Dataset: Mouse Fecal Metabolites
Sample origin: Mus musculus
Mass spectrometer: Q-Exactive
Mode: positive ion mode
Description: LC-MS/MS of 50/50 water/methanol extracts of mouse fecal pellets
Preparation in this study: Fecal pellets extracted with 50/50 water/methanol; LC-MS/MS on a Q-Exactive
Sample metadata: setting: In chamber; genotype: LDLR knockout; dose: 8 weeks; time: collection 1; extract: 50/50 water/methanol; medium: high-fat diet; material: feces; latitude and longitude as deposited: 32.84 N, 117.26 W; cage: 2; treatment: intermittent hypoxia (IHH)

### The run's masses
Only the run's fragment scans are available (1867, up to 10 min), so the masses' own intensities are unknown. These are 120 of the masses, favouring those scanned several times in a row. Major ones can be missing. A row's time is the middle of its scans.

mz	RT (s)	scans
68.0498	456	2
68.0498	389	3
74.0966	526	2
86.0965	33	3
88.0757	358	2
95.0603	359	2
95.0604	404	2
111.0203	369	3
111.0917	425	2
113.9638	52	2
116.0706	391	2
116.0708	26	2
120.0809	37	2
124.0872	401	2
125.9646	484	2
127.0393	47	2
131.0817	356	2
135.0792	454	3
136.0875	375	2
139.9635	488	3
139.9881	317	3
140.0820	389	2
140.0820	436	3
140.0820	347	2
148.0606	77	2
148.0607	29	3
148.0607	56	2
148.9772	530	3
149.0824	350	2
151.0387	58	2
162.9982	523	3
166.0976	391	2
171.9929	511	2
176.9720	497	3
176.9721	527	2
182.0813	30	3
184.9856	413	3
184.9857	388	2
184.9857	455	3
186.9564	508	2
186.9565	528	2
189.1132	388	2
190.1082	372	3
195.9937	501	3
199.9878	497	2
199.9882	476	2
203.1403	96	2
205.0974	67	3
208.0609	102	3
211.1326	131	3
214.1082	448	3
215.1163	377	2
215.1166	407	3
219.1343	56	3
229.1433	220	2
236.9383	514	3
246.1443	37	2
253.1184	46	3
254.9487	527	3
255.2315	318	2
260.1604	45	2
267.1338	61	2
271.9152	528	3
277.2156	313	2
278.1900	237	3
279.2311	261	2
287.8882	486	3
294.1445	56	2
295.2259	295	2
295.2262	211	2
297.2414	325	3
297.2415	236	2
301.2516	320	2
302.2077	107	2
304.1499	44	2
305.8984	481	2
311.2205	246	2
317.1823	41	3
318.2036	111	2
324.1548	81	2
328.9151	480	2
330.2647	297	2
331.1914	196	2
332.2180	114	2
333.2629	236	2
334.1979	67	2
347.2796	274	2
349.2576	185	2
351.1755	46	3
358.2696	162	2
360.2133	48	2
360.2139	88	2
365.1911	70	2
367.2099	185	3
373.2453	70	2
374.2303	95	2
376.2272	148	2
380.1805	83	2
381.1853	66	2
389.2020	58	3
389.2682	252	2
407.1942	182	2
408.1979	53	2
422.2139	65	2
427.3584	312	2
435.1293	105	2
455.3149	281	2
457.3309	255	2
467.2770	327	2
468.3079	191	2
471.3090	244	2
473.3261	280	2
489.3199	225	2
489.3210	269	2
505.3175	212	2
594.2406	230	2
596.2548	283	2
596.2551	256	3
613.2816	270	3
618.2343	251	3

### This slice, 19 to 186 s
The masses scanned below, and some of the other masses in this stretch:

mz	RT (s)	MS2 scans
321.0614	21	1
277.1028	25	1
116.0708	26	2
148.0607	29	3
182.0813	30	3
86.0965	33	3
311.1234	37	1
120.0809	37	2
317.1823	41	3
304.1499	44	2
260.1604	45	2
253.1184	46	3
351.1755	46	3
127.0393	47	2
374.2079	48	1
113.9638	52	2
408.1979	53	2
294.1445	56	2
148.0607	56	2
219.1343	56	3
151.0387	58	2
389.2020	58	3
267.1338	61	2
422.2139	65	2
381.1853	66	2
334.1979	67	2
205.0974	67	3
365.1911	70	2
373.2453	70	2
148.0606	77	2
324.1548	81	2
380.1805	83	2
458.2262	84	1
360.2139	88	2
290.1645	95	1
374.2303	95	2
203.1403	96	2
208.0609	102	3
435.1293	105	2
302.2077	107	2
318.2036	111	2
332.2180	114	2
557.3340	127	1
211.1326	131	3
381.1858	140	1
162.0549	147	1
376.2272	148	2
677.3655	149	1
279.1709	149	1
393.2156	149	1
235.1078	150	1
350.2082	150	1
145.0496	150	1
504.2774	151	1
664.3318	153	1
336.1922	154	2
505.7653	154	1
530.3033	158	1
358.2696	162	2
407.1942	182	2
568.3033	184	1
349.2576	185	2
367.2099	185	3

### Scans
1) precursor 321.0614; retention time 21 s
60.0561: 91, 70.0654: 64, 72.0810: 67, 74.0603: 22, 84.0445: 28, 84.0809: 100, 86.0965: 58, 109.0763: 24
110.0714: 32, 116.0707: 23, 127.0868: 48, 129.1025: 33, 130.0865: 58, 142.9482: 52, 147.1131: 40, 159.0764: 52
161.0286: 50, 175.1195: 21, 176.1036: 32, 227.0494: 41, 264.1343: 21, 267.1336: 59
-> By mass alone: 116.0707 C5H10NO2+, 109.0763 C6H9N2+, 86.0965 C5H12N+, 84.0809 C5H10N+, 84.0445 C4H6NO+, 74.0603 C3H8NO+, 72.0810 C4H10N+, 70.0654 C4H8N+. Possible markers: 86.0965 (leucine or isoleucine immonium), 84.0809 (lysine or pipecolate immonium), 84.0445 (glutamate or glutamine fragment).

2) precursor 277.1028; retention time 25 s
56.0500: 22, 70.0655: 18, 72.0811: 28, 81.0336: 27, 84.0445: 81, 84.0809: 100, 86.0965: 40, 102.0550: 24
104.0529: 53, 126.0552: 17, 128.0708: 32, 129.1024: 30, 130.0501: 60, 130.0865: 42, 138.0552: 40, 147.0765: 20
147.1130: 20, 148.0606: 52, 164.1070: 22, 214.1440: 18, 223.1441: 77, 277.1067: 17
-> Tentatively .gamma.-Glutamyl-L-glutamic Acid, NC(CCC(=O)NC(CCC(=O)O)C(=O)O)C(=O)O or a related isomer (C10H16N2O7, [M+H]+). (p = 0.58).
Chance of each structure for C10H16N2O7 [M+H]+: .gamma.-Glutamyl-L-glutamic Acid, NC(CCC(=O)NC(CCC(=O)O)C(=O)O)C(=O)O, p=0.34; Glu-glu, NC(CCC(=O)O)C(=O)NC(CCC(=O)O)C(=O)O, p=0.05; something else, p=0.61
Assigned peaks: m/z 56.0500 C3H6N+; m/z 70.0655 C4H8N+; m/z 72.0811 C4H10N+; m/z 81.0336 C5H5O+; m/z 84.0445 C4H6NO+; m/z 84.0809 C5H10N+; m/z 86.0965 C5H12N+; m/z 102.0550 C4H8NO2+; m/z 126.0552 C6H8NO2+; m/z 128.0708 C6H10NO2+; m/z 129.1024 C6H13N2O+; m/z 130.0501 C5H8NO3+; m/z 130.0865 C6H12NO2+; m/z 138.0552 C7H8NO2+; m/z 147.0765 C5H11N2O3+; m/z 147.1130 C6H15N2O2+; m/z 148.0606 C5H10NO4+

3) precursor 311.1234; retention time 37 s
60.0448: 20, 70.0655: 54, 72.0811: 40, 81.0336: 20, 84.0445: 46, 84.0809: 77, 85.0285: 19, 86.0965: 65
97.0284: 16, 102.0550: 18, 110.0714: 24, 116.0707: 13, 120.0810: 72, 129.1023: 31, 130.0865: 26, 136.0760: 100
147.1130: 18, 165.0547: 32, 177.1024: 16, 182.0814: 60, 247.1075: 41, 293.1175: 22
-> [M+H]+ of C14H18N2O6; probably alpha-Glutamyl-Tyrosine, NC(CCC(=O)O)C(=O)NC(Cc1ccc(O)cc1)C(=O)O or a near isomer. (p = 0.83).
Chance of each structure for C14H18N2O6 [M+H]+: alpha-Glutamyl-Tyrosine, NC(CCC(=O)O)C(=O)NC(Cc1ccc(O)cc1)C(=O)O, p=0.25; Glutamyltyrosine, NC(CCC(=O)NC(Cc1ccc(O)cc1)C(=O)O)C(=O)O, p=0.13; tyrosylglutamic acid, NC(Cc1ccc(O)cc1)C(=O)NC(CCC(=O)O)C(=O)O, p=0.05; something else, p=0.57
Assigned peaks: m/z 60.0448 C2H6NO+; m/z 70.0655 C4H8N+; m/z 72.0811 C4H10N+; m/z 81.0336 C5H5O+; m/z 84.0445 C4H6NO+; m/z 84.0809 C5H10N+; m/z 85.0285 C4H5O2+; m/z 86.0965 C5H12N+; m/z 97.0284 C5H5O2+; m/z 102.0550 C4H8NO2+; m/z 116.0707 C5H10NO2+; m/z 120.0810 C8H10N+; m/z 129.1023 C6H13N2O+; m/z 130.0865 C6H12NO2+; m/z 136.0760 C8H10NO+; m/z 147.1130 C6H15N2O2+; m/z 165.0547 C9H9O3+; m/z 177.1024 C10H13N2O+; m/z 182.0814 C9H12NO3+; m/z 247.1075 C13H15N2O3+ (CH2O2 + H2O lost)

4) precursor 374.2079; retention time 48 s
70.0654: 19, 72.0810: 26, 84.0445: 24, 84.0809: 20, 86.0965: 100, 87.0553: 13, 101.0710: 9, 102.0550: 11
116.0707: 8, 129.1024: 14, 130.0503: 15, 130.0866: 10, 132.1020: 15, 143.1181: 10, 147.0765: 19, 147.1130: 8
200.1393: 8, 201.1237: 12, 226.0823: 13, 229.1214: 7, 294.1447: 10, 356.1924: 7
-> By mass alone: 130.0503 C5H8NO3+, 116.0707 C5H10NO2+, 102.0550 C4H8NO2+, 101.0710 C4H9N2O+, 87.0553 C3H7N2O+, 86.0965 C5H12N+, 84.0809 C5H10N+, 84.0445 C4H6NO+, 72.0810 C4H10N+, 70.0654 C4H8N+. Possible markers: 86.0965 (leucine or isoleucine immonium), 84.0809 (lysine or pipecolate immonium), 84.0445 (glutamate or glutamine fragment). Candidate ion formulas, none certain: C20H28N3O4+, score 0.26.

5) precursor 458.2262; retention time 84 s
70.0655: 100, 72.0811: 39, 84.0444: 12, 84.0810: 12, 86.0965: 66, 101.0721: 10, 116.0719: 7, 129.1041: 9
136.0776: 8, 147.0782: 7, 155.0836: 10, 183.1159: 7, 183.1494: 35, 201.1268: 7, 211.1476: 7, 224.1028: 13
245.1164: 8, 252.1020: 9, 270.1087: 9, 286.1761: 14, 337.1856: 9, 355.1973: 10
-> C19H32N5O8+; most likely C19H31N5O8 as [M+H]+. No structure assigned. (p = 0.89). Likely class: Polypeptides. This scan alone may not settle the call.
Assigned peaks: m/z 70.0655 C4H8N+; m/z 72.0811 C4H10N+; m/z 84.0444 C4H6NO+; m/z 84.0810 C5H10N+; m/z 86.0965 C5H12N+; m/z 101.0721 C4H9N2O+; m/z 116.0719 C5H10NO2+; m/z 183.1159 C14H15+; m/z 183.1494 C10H19N2O+; m/z 201.1268 C14H17O+; m/z 211.1476 C16H19+; m/z 224.1028 C10H14N3O3+; m/z 245.1164 C15H17O3+; m/z 252.1020 C16H14NO2+; m/z 270.1087 C11H16N3O5+; m/z 286.1761 C13H24N3O4+; m/z 355.1973 C16H27N4O5+

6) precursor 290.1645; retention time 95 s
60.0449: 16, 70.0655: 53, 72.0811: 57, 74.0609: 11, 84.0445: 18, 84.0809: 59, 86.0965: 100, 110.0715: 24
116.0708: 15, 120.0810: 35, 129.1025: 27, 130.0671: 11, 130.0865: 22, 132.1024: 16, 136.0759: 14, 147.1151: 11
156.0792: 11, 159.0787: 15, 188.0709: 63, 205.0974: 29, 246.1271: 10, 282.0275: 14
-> By mass alone: 120.0810 C8H10N+, 116.0708 C5H10NO2+, 86.0965 C5H12N+, 84.0809 C5H10N+, 84.0445 C4H6NO+, 74.0609 C3H8NO+, 72.0811 C4H10N+, 70.0655 C4H8N+, 60.0449 C2H6NO+. Possible markers: 120.0810 (phenylalanine immonium), 86.0965 (leucine or isoleucine immonium), 84.0809 (lysine or pipecolate immonium).

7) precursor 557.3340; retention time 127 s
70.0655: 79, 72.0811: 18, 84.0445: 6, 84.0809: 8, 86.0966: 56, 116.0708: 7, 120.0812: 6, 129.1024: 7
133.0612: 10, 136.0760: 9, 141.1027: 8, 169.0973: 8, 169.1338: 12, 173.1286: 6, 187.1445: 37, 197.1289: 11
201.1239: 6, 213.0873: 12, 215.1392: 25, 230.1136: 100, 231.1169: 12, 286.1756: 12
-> By mass alone: 120.0812 C8H10N+, 116.0708 C5H10NO2+, 86.0966 C5H12N+, 84.0809 C5H10N+, 84.0445 C4H6NO+, 72.0811 C4H10N+, 70.0655 C4H8N+. Possible markers: 86.0966 (leucine or isoleucine immonium), 70.0655 (proline immonium).

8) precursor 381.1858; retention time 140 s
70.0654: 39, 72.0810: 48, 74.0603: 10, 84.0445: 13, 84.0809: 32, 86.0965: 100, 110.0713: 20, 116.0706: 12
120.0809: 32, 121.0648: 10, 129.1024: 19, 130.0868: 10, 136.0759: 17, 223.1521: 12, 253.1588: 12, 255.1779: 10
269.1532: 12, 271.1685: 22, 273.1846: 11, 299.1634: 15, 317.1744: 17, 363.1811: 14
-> Best ion formula, uncertain: C15H29N2O9+. The call may need more than this one scan. (p = 0.56).
Assigned peaks: m/z 70.0654 C4H8N+; m/z 72.0810 C4H10N+; m/z 74.0603 C3H8NO+; m/z 84.0445 C4H6NO+; m/z 84.0809 C5H10N+; m/z 86.0965 C5H12N+; m/z 116.0706 C5H10NO2+; m/z 120.0809 C8H10N+; m/z 121.0648 C8H9O+; m/z 129.1024 C6H13N2O+; m/z 130.0868 C6H12NO2+; m/z 136.0759 C8H10NO+

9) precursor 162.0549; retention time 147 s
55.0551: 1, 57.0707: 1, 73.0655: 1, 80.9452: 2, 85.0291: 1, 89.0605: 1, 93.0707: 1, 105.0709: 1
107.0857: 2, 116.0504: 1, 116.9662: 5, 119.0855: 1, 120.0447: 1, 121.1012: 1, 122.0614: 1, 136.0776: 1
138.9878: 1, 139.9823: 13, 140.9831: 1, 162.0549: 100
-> Best ion formula, uncertain: C9H8NO2+. This scan alone may not settle the call.

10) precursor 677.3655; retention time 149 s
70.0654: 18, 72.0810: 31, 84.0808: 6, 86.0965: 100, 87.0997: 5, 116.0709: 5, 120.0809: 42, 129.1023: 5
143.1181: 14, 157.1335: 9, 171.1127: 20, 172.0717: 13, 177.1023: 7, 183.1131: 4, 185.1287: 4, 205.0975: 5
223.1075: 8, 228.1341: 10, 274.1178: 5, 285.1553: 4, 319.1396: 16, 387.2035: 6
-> By mass alone: 120.0809 C8H10N+, 86.0965 C5H12N+, 84.0808 C5H10N+, 72.0810 C4H10N+, 70.0654 C4H8N+. Possible markers: 120.0809 (phenylalanine immonium), 86.0965 (leucine or isoleucine immonium), 70.0654 (proline immonium).

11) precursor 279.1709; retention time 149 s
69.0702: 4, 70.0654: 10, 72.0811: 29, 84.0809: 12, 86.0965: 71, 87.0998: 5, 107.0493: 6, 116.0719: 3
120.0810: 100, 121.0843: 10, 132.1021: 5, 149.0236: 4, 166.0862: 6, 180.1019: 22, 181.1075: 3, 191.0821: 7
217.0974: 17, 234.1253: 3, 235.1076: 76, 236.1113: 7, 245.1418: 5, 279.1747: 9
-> C15H23N2O3+; most likely C15H22N2O3 as [M+H]+. No structure assigned. (p = 0.94).
Chance of each structure for C15H22N2O3 [M+H]+: COC(=O)C(Cc1ccccc1)NC(=O)C(N)C(C)C, p=0.20; something else, p=0.80
Assigned peaks: m/z 70.0654 C4H8N+; m/z 72.0811 C4H10N+; m/z 84.0809 C5H10N+; m/z 86.0965 C5H12N+; m/z 107.0493 C7H7O+; m/z 120.0810 C8H10N+; m/z 132.1021 C6H14NO2+; m/z 149.0236 C8H5O3+; m/z 166.0862 C9H12NO2+; m/z 180.1019 C10H14NO2+ (C5H9NO lost); m/z 191.0821 C10H11N2O2+ (C5H12O lost); m/z 217.0974 C12H13N2O2+; m/z 235.1076 C12H15N2O3+ (C3H8 lost)

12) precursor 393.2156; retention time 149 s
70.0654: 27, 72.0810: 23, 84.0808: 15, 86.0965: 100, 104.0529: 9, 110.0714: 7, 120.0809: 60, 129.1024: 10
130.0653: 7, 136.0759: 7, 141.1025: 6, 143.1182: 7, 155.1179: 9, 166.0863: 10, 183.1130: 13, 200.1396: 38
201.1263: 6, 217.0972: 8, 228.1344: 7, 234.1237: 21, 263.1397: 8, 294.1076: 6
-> Tentatively Asn-Leu-Phe, CC(C)CC(NC(=O)C(N)CC(N)=O)C(=O)NC(Cc1ccccc1)C(=O)O or a related isomer (C19H28N4O5, [M+H]+). This scan alone may not settle the call. (p = 0.51).
Assigned peaks: m/z 70.0654 C4H8N+; m/z 72.0810 C4H10N+; m/z 84.0808 C5H10N+; m/z 86.0965 C5H12N+; m/z 110.0714 C5H8N3+; m/z 120.0809 C8H10N+; m/z 129.1024 C6H13N2O+; m/z 130.0653 C9H8N+; m/z 136.0759 C8H10NO+; m/z 141.1025 C7H13N2O+; m/z 143.1182 C7H15N2O+; m/z 155.1179 C8H15N2O+; m/z 166.0863 C9H12NO2+; m/z 183.1130 C9H15N2O2+; m/z 200.1396 C9H18N3O2+; m/z 217.0972 C12H13N2O2+; m/z 228.1344 C10H18N3O3+; m/z 234.1237 C12H16N3O2+; m/z 263.1397 C14H19N2O3+; m/z 294.1076 C13H16N3O5+ (C6H13N lost)

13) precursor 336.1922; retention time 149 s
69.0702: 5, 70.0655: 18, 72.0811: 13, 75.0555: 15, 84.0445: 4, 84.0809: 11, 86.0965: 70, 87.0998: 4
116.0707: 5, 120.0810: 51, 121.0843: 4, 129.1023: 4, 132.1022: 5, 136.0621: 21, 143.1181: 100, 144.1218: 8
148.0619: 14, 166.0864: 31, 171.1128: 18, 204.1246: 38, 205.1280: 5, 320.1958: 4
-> C17H26N3O4+; most likely C17H25N3O4 as [M+H]+. No structure assigned. (p = 0.95).
Chance of each structure for C17H25N3O4 [M+H]+: Gly-Ile-Phe, CCC(C)C(NC(=O)CN)C(=O)NC(Cc1ccccc1)C(=O)O, p=0.22; Gly-Leu-Phe, CC(C)CC(NC(=O)CN)C(=O)NC(Cc1ccccc1)C(=O)O, p=0.19; something else, p=0.59
Assigned peaks: m/z 69.0702 C5H9+; m/z 70.0655 C4H8N+; m/z 72.0811 C4H10N+; m/z 75.0555 C2H7N2O+; m/z 84.0445 C4H6NO+; m/z 84.0809 C5H10N+; m/z 86.0965 C5H12N+; m/z 116.0707 C5H10NO2+; m/z 120.0810 C8H10N+; m/z 129.1023 C6H13N2O+; m/z 132.1022 C6H14NO2+; m/z 143.1181 C7H15N2O+; m/z 148.0619 C5H10NO4+; m/z 166.0864 C9H12NO2+; m/z 171.1128 C8H15N2O2+; m/z 204.1246 C9H18NO4+

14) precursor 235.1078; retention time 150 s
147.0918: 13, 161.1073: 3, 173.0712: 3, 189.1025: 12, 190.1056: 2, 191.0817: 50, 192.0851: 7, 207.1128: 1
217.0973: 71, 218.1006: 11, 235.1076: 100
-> Tentatively 4-(2-hydroxyethyl)-6,7-dimethyl-1H-quinoxaline-2,3-dione, Cc1cc2[nH]c(=O)c(=O)n(CCO)c2cc1C (C12H14N2O3, [M+H]+). (p = 0.56).
Chance of each structure for C12H14N2O3 [M+H]+: 4-(2-hydroxyethyl)-6,7-dimethyl-1H-quinoxaline-2,3-dione, Cc1cc2[nH]c(=O)c(=O)n(CCO)c2cc1C, p=0.56; something else, p=0.44
Assigned peaks: m/z 147.0918 C9H11N2+ (C3H4O3 lost); m/z 161.1073 C10H13N2+ (C2H2O3 lost); m/z 173.0712 C10H9N2O+ (C2H6O2 lost); m/z 189.1025 C11H13N2O+ (CH2O2 lost); m/z 191.0817 C10H11N2O2+ (C2H4O lost); m/z 217.0973 C12H13N2O2+ (H2O lost); m/z 235.1076 C12H15N2O3+ precursor

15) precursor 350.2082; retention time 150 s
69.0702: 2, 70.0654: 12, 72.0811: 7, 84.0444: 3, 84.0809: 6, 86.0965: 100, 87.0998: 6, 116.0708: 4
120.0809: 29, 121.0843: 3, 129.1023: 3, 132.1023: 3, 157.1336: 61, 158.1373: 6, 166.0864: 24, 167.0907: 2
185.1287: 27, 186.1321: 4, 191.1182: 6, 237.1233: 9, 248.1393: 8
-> [M+H]+ of C18H27N3O4; probably Ile-Ala-Phe, CCC(C)C(N)C(=O)NC(C)C(=O)NC(Cc1ccccc1)C(=O)O or a near isomer. (p = 0.71). Likely class: Polypeptides.
Assigned peaks: m/z 70.0654 C4H8N+; m/z 72.0811 C4H10N+; m/z 84.0809 C5H10N+; m/z 86.0965 C5H12N+; m/z 116.0708 C5H10NO2+; m/z 120.0809 C8H10N+; m/z 157.1336 C8H17N2O+; m/z 166.0864 C9H12NO2+; m/z 185.1287 C9H17N2O2+; m/z 191.1182 C11H15N2O+; m/z 237.1233 C12H17N2O3+; m/z 248.1393 C13H18N3O2+

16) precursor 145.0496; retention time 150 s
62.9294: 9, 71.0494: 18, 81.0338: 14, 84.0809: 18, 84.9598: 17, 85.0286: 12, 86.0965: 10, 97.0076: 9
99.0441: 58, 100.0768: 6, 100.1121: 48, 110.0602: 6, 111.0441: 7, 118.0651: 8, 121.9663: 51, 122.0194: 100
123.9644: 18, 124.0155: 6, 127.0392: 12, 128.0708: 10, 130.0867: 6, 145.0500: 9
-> Neutral losses: H2O to 127.0392, CH2O2 to 99.0441, CH2O2 + H2O to 81.0338, C2H2O3 to 71.0494. By mass alone: 85.0286 C4H5O2+.

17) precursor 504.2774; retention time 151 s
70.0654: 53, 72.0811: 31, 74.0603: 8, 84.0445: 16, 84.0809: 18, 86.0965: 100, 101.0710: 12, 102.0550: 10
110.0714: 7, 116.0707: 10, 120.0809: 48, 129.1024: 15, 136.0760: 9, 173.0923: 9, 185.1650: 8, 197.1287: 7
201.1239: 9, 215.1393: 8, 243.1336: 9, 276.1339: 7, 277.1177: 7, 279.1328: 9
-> Best ion formula, uncertain: C25H38N5O6+. (p = 0.69).
Assigned peaks: m/z 70.0654 C4H8N+; m/z 72.0811 C4H10N+; m/z 74.0603 C3H8NO+; m/z 84.0445 C4H6NO+; m/z 84.0809 C5H10N+; m/z 86.0965 C5H12N+; m/z 101.0710 C4H9N2O+; m/z 102.0550 C4H8NO2+; m/z 110.0714 C5H8N3+; m/z 116.0707 C5H10NO2+; m/z 120.0809 C8H10N+; m/z 129.1024 C6H13N2O+; m/z 136.0760 C8H10NO+; m/z 173.0923 C7H13N2O3+; m/z 185.1650 C10H21N2O+; m/z 197.1287 C10H17N2O2+; m/z 201.1239 C9H17N2O3+; m/z 215.1393 C10H19N2O3+; m/z 243.1336 C11H19N2O4+; m/z 276.1339 C14H18N3O3+; m/z 277.1177 C14H17N2O4+

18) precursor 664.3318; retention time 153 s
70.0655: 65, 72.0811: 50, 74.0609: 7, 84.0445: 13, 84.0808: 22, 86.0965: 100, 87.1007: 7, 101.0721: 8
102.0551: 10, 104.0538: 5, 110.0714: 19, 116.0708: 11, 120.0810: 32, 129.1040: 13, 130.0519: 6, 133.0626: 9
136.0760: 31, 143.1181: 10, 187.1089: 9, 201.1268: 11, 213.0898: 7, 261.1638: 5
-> By mass alone: 120.0810 C8H10N+, 116.0708 C5H10NO2+, 102.0551 C4H8NO2+, 101.0721 C4H9N2O+, 86.0965 C5H12N+, 84.0808 C5H10N+, 84.0445 C4H6NO+, 74.0609 C3H8NO+, 72.0811 C4H10N+, 70.0655 C4H8N+. Possible markers: 120.0810 (phenylalanine immonium), 86.0965 (leucine or isoleucine immonium), 84.0808 (lysine or pipecolate immonium).

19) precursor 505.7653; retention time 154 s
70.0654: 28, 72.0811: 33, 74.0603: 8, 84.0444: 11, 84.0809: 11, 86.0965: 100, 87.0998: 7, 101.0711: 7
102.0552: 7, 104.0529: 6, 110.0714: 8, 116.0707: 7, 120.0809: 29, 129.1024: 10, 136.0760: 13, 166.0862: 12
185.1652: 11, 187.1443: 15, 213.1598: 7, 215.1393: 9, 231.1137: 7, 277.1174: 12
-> By mass alone: 120.0809 C8H10N+, 116.0707 C5H10NO2+, 102.0552 C4H8NO2+, 101.0711 C4H9N2O+, 86.0965 C5H12N+, 84.0809 C5H10N+, 84.0444 C4H6NO+, 74.0603 C3H8NO+, 72.0811 C4H10N+, 70.0654 C4H8N+. Possible markers: 120.0809 (phenylalanine immonium), 86.0965 (leucine or isoleucine immonium), 70.0654 (proline immonium).

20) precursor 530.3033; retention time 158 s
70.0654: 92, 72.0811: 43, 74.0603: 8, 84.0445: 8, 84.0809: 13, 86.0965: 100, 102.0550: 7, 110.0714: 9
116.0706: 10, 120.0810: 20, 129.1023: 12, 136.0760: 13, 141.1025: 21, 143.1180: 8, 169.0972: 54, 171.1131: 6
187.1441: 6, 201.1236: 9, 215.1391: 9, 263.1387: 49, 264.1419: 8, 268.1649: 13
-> By mass alone: 120.0810 C8H10N+, 116.0706 C5H10NO2+, 102.0550 C4H8NO2+, 86.0965 C5H12N+, 84.0809 C5H10N+, 84.0445 C4H6NO+, 74.0603 C3H8NO+, 72.0811 C4H10N+, 70.0654 C4H8N+. Possible markers: 120.0810 (phenylalanine immonium), 86.0965 (leucine or isoleucine immonium), 70.0654 (proline immonium).

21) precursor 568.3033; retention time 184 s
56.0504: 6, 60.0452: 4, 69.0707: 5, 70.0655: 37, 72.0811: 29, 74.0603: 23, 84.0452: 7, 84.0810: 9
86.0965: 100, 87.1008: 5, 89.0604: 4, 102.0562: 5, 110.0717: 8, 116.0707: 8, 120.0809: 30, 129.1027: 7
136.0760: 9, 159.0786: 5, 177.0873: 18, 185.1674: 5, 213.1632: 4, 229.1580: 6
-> By mass alone: 120.0809 C8H10N+, 116.0707 C5H10NO2+, 86.0965 C5H12N+, 84.0810 C5H10N+, 84.0452 C4H6NO+, 74.0603 C3H8NO+, 72.0811 C4H10N+, 70.0655 C4H8N+, 56.0504 C3H6N+. Possible markers: 120.0809 (phenylalanine immonium), 70.0655 (proline immonium).

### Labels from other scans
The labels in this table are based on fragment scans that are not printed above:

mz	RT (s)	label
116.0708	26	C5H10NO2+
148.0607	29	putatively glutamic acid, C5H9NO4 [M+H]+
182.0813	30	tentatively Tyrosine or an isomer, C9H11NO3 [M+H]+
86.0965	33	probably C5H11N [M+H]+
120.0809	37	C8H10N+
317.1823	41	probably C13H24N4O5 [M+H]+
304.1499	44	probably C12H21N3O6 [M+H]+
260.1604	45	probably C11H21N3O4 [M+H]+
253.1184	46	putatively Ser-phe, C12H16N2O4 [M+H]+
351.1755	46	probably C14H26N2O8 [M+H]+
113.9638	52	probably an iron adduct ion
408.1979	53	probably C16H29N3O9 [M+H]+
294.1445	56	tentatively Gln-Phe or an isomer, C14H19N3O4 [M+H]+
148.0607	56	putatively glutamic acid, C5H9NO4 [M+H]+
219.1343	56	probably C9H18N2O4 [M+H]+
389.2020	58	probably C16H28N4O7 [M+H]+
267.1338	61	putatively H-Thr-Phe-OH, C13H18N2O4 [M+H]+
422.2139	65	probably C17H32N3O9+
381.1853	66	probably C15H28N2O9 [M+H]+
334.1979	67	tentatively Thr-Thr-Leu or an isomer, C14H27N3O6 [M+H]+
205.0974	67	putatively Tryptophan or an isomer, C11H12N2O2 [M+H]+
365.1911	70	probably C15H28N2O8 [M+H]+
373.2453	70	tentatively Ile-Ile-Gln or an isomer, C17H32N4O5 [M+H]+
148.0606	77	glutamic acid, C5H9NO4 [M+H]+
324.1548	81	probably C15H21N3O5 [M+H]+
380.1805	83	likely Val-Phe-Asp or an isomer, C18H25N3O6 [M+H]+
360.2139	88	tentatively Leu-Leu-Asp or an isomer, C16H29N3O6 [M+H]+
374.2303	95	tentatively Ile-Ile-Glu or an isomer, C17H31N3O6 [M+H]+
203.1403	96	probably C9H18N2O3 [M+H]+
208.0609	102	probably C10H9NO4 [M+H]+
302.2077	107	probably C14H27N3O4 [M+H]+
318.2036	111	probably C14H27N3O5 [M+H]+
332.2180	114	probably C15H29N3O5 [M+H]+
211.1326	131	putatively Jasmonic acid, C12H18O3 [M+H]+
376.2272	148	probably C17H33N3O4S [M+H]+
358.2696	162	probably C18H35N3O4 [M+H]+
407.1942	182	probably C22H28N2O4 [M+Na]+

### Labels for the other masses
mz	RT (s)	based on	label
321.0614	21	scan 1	not assigned
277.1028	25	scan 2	tentatively .gamma.-Glutamyl-L-glutamic Acid or an isomer, C10H16N2O7 [M+H]+
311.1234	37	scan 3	likely alpha-Glutamyl-Tyrosine or an isomer, C14H18N2O6 [M+H]+
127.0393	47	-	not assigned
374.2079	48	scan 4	not assigned
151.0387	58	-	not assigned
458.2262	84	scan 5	probably C19H31N5O8 [M+H]+
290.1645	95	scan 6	not assigned
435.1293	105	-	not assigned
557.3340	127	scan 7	not assigned
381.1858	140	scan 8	tentatively C15H29N2O9+
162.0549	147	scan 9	tentatively C9H8NO2+
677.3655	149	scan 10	not assigned
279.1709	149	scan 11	probably C15H22N2O3 [M+H]+
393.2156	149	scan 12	tentatively Asn-Leu-Phe or an isomer, C19H28N4O5 [M+H]+
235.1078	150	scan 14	tentatively 4-(2-hydroxyethyl)-6,7-dimethyl-1H-quinoxaline-2,3-dione, C12H14N2O3 [M+H]+
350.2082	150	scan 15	likely Ile-Ala-Phe or an isomer, C18H27N3O4 [M+H]+
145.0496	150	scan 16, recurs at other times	not assigned (perhaps background, or a peak's tail)
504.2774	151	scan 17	tentatively C25H38N5O6+
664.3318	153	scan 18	not assigned
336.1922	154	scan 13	probably C17H25N3O4 [M+H]+
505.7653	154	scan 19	not assigned
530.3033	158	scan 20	not assigned
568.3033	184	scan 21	not assigned
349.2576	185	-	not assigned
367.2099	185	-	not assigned